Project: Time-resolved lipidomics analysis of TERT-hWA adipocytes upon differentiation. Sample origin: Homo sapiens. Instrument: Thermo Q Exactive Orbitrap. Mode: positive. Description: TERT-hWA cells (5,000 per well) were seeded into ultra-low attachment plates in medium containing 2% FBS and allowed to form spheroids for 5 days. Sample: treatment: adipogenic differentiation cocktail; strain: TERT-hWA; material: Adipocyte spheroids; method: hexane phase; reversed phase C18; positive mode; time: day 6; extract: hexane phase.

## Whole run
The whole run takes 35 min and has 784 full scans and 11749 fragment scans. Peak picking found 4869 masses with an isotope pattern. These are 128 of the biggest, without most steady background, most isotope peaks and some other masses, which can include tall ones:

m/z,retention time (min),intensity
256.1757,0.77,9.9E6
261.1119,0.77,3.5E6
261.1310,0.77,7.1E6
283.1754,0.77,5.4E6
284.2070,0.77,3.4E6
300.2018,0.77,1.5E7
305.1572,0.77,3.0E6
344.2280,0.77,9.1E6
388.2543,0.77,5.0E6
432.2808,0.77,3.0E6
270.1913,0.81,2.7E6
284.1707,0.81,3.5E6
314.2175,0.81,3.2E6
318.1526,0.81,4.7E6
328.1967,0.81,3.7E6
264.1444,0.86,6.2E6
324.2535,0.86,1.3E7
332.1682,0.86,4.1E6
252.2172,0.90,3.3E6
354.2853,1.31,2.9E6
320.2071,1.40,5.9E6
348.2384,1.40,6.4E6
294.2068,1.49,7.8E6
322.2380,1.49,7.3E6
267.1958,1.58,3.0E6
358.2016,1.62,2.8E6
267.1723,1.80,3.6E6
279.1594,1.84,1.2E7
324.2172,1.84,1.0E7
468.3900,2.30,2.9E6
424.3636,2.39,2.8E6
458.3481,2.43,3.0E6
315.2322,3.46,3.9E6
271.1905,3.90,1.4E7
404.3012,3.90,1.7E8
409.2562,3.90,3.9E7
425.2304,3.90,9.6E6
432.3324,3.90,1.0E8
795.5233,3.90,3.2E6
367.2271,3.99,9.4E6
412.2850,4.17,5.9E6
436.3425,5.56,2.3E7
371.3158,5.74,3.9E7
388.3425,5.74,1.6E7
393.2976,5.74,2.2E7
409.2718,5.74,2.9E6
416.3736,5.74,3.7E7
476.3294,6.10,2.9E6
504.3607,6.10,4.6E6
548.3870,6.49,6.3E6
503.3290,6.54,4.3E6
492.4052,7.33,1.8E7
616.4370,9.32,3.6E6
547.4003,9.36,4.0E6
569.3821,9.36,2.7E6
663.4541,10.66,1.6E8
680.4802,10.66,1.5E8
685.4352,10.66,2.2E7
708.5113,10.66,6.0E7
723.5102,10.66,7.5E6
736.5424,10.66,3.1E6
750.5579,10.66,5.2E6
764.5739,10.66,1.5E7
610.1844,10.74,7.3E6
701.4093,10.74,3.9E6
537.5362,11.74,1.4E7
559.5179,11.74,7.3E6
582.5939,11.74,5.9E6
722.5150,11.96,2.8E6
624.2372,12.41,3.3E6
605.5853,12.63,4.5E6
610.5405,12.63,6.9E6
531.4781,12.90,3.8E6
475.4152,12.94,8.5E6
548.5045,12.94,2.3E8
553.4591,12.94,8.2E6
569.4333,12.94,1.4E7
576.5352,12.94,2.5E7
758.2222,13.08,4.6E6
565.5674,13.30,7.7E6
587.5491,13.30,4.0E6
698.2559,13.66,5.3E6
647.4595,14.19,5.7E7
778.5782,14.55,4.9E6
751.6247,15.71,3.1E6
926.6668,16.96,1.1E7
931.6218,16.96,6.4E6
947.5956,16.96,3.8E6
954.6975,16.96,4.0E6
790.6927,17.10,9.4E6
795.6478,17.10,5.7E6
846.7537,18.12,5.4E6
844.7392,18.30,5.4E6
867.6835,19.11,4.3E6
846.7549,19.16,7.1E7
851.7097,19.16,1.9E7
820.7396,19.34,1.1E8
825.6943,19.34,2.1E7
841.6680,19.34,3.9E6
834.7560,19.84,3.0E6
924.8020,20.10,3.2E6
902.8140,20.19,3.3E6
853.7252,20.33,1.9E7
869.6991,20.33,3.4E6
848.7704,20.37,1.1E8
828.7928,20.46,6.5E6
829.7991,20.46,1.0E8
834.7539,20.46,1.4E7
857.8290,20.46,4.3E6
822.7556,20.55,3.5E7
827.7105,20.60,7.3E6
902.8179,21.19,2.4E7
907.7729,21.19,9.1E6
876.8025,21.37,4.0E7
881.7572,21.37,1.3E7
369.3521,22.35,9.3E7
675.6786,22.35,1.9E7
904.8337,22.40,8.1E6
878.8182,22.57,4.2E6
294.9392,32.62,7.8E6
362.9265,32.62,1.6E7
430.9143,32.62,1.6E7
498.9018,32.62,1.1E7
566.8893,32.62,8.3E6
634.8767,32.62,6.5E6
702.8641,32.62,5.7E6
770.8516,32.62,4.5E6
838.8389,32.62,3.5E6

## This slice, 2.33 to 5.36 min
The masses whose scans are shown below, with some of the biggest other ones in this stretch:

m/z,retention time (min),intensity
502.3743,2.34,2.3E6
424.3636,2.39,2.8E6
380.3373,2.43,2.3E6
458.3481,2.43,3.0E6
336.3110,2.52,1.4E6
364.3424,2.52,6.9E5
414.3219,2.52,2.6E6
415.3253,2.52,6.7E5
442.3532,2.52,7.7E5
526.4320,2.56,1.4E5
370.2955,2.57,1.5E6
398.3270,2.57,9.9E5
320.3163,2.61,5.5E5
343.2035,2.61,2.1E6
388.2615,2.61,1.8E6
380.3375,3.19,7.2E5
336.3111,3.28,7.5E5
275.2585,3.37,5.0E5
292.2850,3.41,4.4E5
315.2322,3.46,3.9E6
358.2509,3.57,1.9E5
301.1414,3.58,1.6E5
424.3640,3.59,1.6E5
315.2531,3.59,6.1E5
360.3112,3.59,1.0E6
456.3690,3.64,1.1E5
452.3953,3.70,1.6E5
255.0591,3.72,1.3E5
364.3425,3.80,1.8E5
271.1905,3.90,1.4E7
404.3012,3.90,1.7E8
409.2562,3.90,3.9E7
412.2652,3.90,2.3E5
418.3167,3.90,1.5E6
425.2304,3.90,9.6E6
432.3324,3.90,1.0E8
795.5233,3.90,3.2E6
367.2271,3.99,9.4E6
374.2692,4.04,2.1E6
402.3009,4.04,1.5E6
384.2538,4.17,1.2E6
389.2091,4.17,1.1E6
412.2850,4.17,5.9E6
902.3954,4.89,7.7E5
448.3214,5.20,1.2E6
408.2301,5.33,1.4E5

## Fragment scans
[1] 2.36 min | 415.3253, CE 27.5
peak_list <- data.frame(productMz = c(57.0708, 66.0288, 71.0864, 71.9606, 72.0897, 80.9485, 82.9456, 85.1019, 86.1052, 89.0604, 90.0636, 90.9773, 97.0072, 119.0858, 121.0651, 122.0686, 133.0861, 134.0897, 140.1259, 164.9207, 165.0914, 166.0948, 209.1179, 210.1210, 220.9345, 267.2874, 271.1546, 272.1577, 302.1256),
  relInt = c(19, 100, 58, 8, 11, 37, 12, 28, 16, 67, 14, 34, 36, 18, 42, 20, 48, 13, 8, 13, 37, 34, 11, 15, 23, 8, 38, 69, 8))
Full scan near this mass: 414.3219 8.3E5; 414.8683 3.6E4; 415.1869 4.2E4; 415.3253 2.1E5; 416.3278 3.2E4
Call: Best ion formula, uncertain: C23H44NO5+. What was isolated is the M+1 isotope of that ion.

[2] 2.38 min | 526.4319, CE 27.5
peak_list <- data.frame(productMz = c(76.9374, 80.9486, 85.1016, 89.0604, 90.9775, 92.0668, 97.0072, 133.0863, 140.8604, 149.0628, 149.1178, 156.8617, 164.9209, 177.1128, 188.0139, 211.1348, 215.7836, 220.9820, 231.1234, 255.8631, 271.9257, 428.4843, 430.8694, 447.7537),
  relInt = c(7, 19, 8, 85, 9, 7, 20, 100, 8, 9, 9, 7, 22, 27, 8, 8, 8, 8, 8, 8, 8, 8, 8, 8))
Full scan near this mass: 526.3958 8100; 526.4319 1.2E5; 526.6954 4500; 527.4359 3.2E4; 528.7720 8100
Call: Likely formula C27H56O8 ([M+NH4]+, ion C27H60NO8+).
Peak assignments: 85.1016: C6H13+ | 149.1178: C7H17O3+ | 211.1348: C12H19O3+ | 231.1234: C11H19O5+
Candidates for C27H56O8 [M+NH4]+, with the chance of each: CCCCCCCCCCCCCOCCOCCOCCOCCOCCOCCOCCO 0.44 | CC(C)CCCCCCCCCCOCCOCCOCCOCCOCCOCCOCCO 0.08 | something else 0.48

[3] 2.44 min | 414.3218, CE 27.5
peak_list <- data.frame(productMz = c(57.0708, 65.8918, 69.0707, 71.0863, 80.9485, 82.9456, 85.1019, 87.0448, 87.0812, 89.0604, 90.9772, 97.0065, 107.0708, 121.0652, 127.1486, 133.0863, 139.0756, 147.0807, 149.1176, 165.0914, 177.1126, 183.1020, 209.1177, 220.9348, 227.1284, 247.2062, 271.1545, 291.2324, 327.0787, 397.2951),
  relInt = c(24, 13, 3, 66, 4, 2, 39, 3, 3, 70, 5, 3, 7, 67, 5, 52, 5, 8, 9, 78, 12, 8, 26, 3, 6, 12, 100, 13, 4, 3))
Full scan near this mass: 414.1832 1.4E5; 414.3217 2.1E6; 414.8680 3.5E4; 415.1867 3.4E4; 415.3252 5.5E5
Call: Likely formula C23H40O5 ([M+NH4]+, ion C23H44NO5+).
Peak assignments: 57.0708: C4H9+ | 71.0863: C5H11+ | 85.1019: C6H13+ | 107.0708: C4H11O3+ | 121.0652: C8H9O+ | 127.1486: C9H19+ | 139.0756: C8H11O2+ | 147.0807: C10H11O+ | 149.1176: C7H17O3+ | 165.0914: C10H13O2+ | 183.1020: C10H15O3+ | 209.1177: C12H17O3+ | 227.1284: C12H19O4+ | 271.1545: C14H23O5+

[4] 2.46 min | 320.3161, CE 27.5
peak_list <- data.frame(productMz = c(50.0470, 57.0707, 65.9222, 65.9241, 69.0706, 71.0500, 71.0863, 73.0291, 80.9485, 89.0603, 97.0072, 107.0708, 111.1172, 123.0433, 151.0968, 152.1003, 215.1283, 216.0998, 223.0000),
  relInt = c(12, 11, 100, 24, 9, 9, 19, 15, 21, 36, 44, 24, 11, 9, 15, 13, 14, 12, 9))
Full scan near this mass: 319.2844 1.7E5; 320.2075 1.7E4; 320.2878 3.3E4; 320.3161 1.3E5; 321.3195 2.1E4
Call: Best ion formula, uncertain: C18H42NO3+. This scan alone may not settle the call. Some main peaks are unassigned, so the spectrum may be mixed.

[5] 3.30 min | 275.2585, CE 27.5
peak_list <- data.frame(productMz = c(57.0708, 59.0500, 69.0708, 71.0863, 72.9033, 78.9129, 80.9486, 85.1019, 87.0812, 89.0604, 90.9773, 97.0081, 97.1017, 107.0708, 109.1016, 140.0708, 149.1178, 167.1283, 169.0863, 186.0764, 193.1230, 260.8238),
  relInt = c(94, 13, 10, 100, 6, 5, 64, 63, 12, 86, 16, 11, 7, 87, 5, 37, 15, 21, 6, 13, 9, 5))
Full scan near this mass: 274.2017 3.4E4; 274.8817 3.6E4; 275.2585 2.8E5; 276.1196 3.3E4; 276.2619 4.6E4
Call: Likely 2-(2-dodecoxyethoxy)ethanol, CCCCCCCCCCCCOCCOCCO or a close isomer (C16H34O3, [M+H]+).
Peak assignments: 57.0708: C4H9+ | 59.0500: C3H7O+ | 69.0708: C5H9+ | 71.0863: C5H11+ | 85.1019: C6H13+ | 87.0812: C5H11O+ | 97.1017: C7H13+ | 107.0708: C4H11O3+ | 109.1016: C8H13+ | 149.1178: C7H17O3+

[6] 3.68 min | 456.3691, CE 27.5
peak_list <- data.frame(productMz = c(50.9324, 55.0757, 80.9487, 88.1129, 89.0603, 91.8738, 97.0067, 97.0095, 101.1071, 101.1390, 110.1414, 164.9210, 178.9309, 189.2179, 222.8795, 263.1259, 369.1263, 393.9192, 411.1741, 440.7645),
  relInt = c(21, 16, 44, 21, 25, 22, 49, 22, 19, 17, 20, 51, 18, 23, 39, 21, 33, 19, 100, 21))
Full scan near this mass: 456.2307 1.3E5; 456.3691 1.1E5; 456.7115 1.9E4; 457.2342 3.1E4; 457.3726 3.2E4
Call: Small ions: 89.0603 C4H9O2+, 88.1129 C5H14N+. The spectrum may be mixed.

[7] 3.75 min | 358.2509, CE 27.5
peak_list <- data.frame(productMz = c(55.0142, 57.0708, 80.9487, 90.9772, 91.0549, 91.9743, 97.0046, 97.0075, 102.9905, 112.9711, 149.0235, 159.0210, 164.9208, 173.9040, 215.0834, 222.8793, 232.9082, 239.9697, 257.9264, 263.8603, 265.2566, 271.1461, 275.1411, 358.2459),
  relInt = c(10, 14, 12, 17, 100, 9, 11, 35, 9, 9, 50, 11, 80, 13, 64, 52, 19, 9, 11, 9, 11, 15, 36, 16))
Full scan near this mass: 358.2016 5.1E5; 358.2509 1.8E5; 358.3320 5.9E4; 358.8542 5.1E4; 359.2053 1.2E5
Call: Small ions: 149.0235 C8H5O3+, 91.0549 C7H7+. The spectrum may be mixed.

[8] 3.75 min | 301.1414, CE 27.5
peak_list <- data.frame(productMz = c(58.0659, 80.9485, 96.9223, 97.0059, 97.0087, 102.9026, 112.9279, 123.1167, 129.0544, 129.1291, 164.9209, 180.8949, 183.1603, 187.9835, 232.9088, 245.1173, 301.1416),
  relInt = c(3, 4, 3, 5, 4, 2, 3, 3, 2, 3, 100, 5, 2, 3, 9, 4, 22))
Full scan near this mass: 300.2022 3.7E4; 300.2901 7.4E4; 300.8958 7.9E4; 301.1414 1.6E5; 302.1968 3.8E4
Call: Ion formula C16H22NaO4+; adduct and structure open. Another ion of the same compound would help confirm this. Some main peaks are unassigned, so the spectrum may be mixed. The spectrum may be mixed.

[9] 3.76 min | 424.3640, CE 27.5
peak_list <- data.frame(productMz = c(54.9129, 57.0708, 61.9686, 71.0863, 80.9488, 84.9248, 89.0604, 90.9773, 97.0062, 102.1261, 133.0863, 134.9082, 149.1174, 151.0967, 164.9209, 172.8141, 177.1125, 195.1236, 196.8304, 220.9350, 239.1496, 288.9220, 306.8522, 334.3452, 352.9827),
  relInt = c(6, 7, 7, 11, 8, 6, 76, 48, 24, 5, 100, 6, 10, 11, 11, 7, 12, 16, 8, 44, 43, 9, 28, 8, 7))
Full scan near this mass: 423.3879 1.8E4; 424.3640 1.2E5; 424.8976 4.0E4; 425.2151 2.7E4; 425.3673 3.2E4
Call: Tentatively Laureth-5, CCCCCCCCCCCCOCCOCCOCCOCCOCCO or a related isomer (C22H46O6, [M+NH4]+). Likely class: Organooxygen compounds.
Peak assignments: 57.0708: C4H9+ | 71.0863: C5H11+ | 149.1174: C7H17O3+ | 151.0967: C6H15O4+ | 195.1236: C8H19O5+ | 239.1496: C10H23O6+

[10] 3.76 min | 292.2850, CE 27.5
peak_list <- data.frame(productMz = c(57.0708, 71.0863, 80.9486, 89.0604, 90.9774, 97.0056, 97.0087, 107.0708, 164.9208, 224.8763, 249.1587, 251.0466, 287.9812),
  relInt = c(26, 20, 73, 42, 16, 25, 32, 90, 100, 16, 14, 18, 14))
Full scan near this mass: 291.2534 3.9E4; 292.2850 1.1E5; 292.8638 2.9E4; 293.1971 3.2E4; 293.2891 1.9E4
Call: This mass peaks at the same time as that of scan 5, and the two masses fit one molecule, C16H34O3, as [M+H]+ there and [M+NH4]+ here. So this ion is probably C16H38NO3+.

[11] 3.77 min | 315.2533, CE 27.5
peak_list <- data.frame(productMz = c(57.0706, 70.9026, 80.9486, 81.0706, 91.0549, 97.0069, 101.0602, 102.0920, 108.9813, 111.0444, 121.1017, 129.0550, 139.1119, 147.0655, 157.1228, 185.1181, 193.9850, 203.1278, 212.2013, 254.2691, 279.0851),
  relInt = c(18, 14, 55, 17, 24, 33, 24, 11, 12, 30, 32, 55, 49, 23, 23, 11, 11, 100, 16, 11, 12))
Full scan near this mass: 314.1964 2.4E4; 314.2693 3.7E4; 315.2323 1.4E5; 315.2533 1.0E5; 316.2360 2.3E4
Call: Tentatively Dibutyl sebacate, CCCCOC(=O)CCCCCCCCC(=O)OCCCC or a related isomer (C18H34O4, [M+H]+). The spectrum may be mixed.
Peak assignments: 57.0706: C4H9+ | 81.0706: C6H9+ | 91.0549: C7H7+ | 101.0602: C5H9O2+ | 111.0444: C6H7O2+ | 121.1017: C9H13+ | 129.0550: C6H9O3+ | 139.1119: C9H15O+ | 147.0655: C6H11O4+ | 157.1228: C9H17O2+ | 185.1181: C10H17O3+ | 203.1278: C10H19O4+

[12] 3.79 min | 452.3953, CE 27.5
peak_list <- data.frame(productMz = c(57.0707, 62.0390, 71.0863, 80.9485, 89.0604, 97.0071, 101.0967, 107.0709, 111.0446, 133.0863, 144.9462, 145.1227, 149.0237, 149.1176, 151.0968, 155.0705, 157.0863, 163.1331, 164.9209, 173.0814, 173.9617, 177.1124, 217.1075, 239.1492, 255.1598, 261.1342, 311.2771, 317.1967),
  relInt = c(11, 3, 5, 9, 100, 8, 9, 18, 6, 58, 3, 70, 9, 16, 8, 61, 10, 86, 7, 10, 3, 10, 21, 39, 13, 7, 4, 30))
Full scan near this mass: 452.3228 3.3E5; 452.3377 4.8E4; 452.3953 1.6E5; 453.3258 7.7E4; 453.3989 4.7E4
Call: Likely formula C24H50O6 ([M+NH4]+, ion C24H54NO6+). The spectrum may be mixed.
Peak assignments: 57.0707: C4H9+ | 71.0863: C5H11+ | 101.0967: C6H13O+ | 107.0709: C4H11O3+ | 111.0446: C6H7O2+ | 145.1227: C8H17O2+ | 149.1176: C7H17O3+ | 151.0968: C6H15O4+ | 155.0705: C8H11O3+ | 157.0863: C8H13O3+ | 163.1331: C8H19O3+ | 173.0814: C8H13O4+ | 239.1492: C10H23O6+
Candidates for C24H50O6 [M+NH4]+, with the chance of each: CCCCCCCCCCCCCCOCCOCCOCCOCCOCCO 0.19 | CCCCCCCCCCOCCOCCOCCOCCOCCOCCCC 0.09 | something else 0.72

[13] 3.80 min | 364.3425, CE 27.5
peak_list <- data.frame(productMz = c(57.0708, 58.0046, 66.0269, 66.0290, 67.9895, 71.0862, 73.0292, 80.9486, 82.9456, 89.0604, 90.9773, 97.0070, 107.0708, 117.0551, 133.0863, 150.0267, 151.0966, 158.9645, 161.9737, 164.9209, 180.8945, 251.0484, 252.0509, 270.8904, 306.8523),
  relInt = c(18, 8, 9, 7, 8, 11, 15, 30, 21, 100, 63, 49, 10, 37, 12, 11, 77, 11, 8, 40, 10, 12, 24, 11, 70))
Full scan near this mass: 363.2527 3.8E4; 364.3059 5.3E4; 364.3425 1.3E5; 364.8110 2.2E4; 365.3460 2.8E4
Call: Tentatively 2-[2-(2-tetradecoxyethoxy)ethoxy]ethanol, CCCCCCCCCCCCCCOCCOCCOCCO or a related isomer (C20H42O4, [M+NH4]+). Some main peaks are unassigned, so the spectrum may be mixed. The spectrum may be mixed.

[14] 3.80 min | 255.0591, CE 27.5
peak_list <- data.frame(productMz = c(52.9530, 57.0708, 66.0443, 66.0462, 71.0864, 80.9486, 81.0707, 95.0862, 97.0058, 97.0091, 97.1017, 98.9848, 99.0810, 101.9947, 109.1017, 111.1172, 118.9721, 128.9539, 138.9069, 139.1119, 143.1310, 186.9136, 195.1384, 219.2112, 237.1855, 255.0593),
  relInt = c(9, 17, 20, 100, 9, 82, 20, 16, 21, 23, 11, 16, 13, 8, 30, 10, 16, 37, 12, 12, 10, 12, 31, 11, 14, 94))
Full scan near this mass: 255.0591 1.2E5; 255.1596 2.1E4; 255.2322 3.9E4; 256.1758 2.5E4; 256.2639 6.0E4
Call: No confident match or formula.

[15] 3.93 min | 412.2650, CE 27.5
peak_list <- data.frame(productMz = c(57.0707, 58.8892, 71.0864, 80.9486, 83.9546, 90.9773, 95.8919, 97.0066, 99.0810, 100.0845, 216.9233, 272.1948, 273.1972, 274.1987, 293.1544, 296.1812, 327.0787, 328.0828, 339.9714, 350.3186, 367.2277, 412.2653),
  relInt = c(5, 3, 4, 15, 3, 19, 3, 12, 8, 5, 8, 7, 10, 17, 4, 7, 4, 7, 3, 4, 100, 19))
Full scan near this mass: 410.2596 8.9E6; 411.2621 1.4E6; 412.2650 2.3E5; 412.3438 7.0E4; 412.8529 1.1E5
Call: Small ions: 99.0810 C6H11O+, 57.0707 C4H9+.

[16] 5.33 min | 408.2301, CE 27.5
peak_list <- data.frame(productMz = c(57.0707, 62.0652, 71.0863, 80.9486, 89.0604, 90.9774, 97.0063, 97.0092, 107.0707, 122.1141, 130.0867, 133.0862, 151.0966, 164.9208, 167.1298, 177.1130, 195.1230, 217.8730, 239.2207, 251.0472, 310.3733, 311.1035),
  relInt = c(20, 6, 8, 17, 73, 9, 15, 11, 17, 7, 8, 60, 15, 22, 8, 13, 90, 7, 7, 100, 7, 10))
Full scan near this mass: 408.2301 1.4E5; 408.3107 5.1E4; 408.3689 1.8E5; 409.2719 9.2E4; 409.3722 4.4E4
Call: Small ions: 167.1298 C8H15N4+, 133.0862 C6H13O3+, 130.0867 C6H12NO2+, 107.0707 C4H11O3+, 89.0604 C4H9O2+, 71.0863 C5H11+. The spectrum may be mixed.

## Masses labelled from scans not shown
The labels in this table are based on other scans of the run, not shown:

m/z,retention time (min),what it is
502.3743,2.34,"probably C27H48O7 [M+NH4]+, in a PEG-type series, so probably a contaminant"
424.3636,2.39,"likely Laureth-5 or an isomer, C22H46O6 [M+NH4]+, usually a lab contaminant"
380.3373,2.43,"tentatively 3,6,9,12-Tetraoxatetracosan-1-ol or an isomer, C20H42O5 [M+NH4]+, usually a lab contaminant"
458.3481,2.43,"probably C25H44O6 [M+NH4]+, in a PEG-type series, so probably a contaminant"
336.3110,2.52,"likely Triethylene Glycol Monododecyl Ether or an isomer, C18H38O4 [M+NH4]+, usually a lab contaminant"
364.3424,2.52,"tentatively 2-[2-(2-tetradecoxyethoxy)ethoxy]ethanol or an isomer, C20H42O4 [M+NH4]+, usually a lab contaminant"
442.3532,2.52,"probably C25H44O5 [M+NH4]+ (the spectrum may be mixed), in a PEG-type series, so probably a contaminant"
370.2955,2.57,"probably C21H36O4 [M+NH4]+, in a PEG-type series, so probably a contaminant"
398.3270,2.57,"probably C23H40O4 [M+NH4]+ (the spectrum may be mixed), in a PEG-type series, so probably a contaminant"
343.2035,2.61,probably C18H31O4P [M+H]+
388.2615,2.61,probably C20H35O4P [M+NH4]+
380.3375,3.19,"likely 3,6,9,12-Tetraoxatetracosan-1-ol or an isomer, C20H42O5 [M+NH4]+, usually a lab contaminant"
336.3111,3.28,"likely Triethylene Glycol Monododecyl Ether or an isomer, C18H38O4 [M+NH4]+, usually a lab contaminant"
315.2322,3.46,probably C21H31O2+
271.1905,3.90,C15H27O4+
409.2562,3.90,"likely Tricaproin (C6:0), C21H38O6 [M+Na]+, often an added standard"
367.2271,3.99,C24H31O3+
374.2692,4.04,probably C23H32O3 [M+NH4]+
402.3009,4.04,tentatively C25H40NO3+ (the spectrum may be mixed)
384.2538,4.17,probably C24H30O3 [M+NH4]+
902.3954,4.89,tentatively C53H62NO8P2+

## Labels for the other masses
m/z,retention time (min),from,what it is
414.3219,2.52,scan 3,"probably C23H40O5 [M+NH4]+, in a PEG-type series, so probably a contaminant"
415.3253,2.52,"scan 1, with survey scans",probably an isotope peak of 414.3219
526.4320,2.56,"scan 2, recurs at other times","probably C27H56O8 [M+NH4]+ (perhaps background, or a peak's tail)"
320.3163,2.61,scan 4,tentatively C18H42NO3+ (the spectrum may be mixed)
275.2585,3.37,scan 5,"likely 2-(2-dodecoxyethoxy)ethanol or an isomer, C16H34O3 [M+H]+, usually a lab contaminant"
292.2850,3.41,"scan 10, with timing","probably [M+NH4]+ of the molecule that gives 275.2585 (likely 2-(2-dodecoxyethoxy)ethanol or an isomer), usually a lab contaminant"
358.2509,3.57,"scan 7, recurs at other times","no label (perhaps background, or a peak's tail)"
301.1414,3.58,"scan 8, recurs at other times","probably C16H22NaO4+ (the spectrum may be mixed) (perhaps background, or a peak's tail)"
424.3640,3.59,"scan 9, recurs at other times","tentatively Laureth-5 or an isomer, C22H46O6 [M+NH4]+, usually a lab contaminant (perhaps background, or a peak's tail)"
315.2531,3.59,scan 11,"tentatively Dibutyl sebacate or an isomer, C18H34O4 [M+H]+ (the spectrum may be mixed), usually a lab contaminant"
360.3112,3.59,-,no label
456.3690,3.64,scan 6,no label
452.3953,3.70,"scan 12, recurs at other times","probably C24H50O6 [M+NH4]+ (the spectrum may be mixed) (perhaps background, or a peak's tail)"
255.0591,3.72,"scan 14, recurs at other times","no label (perhaps background, or a peak's tail)"
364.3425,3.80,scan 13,"tentatively 2-[2-(2-tetradecoxyethoxy)ethoxy]ethanol or an isomer, C20H42O4 [M+NH4]+ (the spectrum may be mixed), usually a lab contaminant"
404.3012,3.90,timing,"probably [M+NH4]+ of the molecule that gives 409.2562 (likely Tricaproin (C6:0)), often an added standard"
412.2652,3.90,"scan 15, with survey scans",probably an isotope peak of 409.2562
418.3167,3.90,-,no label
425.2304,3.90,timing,"probably [M+K]+ of the molecule that gives 409.2562 (likely Tricaproin (C6:0)), often an added standard"
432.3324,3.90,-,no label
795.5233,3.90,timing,"probably [2M+Na]+ of the molecule that gives 409.2562 (likely Tricaproin (C6:0)), often an added standard"
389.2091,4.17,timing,probably [M+Na]+ of the molecule that gives 384.2538 (C24H30O3)
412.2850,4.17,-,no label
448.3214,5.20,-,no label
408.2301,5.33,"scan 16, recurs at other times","no label (perhaps background, or a peak's tail)"

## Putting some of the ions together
- At 3.37 min, 2 masses probably come from one molecule, likely 2-(2-dodecoxyethoxy)ethanol or an isomer (C16H34O3), usually a lab contaminant: 275.2585 [M+H]+ and 292.2850 [M+NH4]+.
- At 3.90 min, 4 masses probably come from one molecule, likely Tricaproin (C6:0) (C21H38O6), often an added standard: 409.2562 [M+Na]+, 404.3012 [M+NH4]+, 425.2304 [M+K]+ and 795.5233 [2M+Na]+.
- At 4.17 min, 2 masses probably come from one molecule, C24H30O3: 384.2538 [M+NH4]+ and 389.2091 [M+Na]+.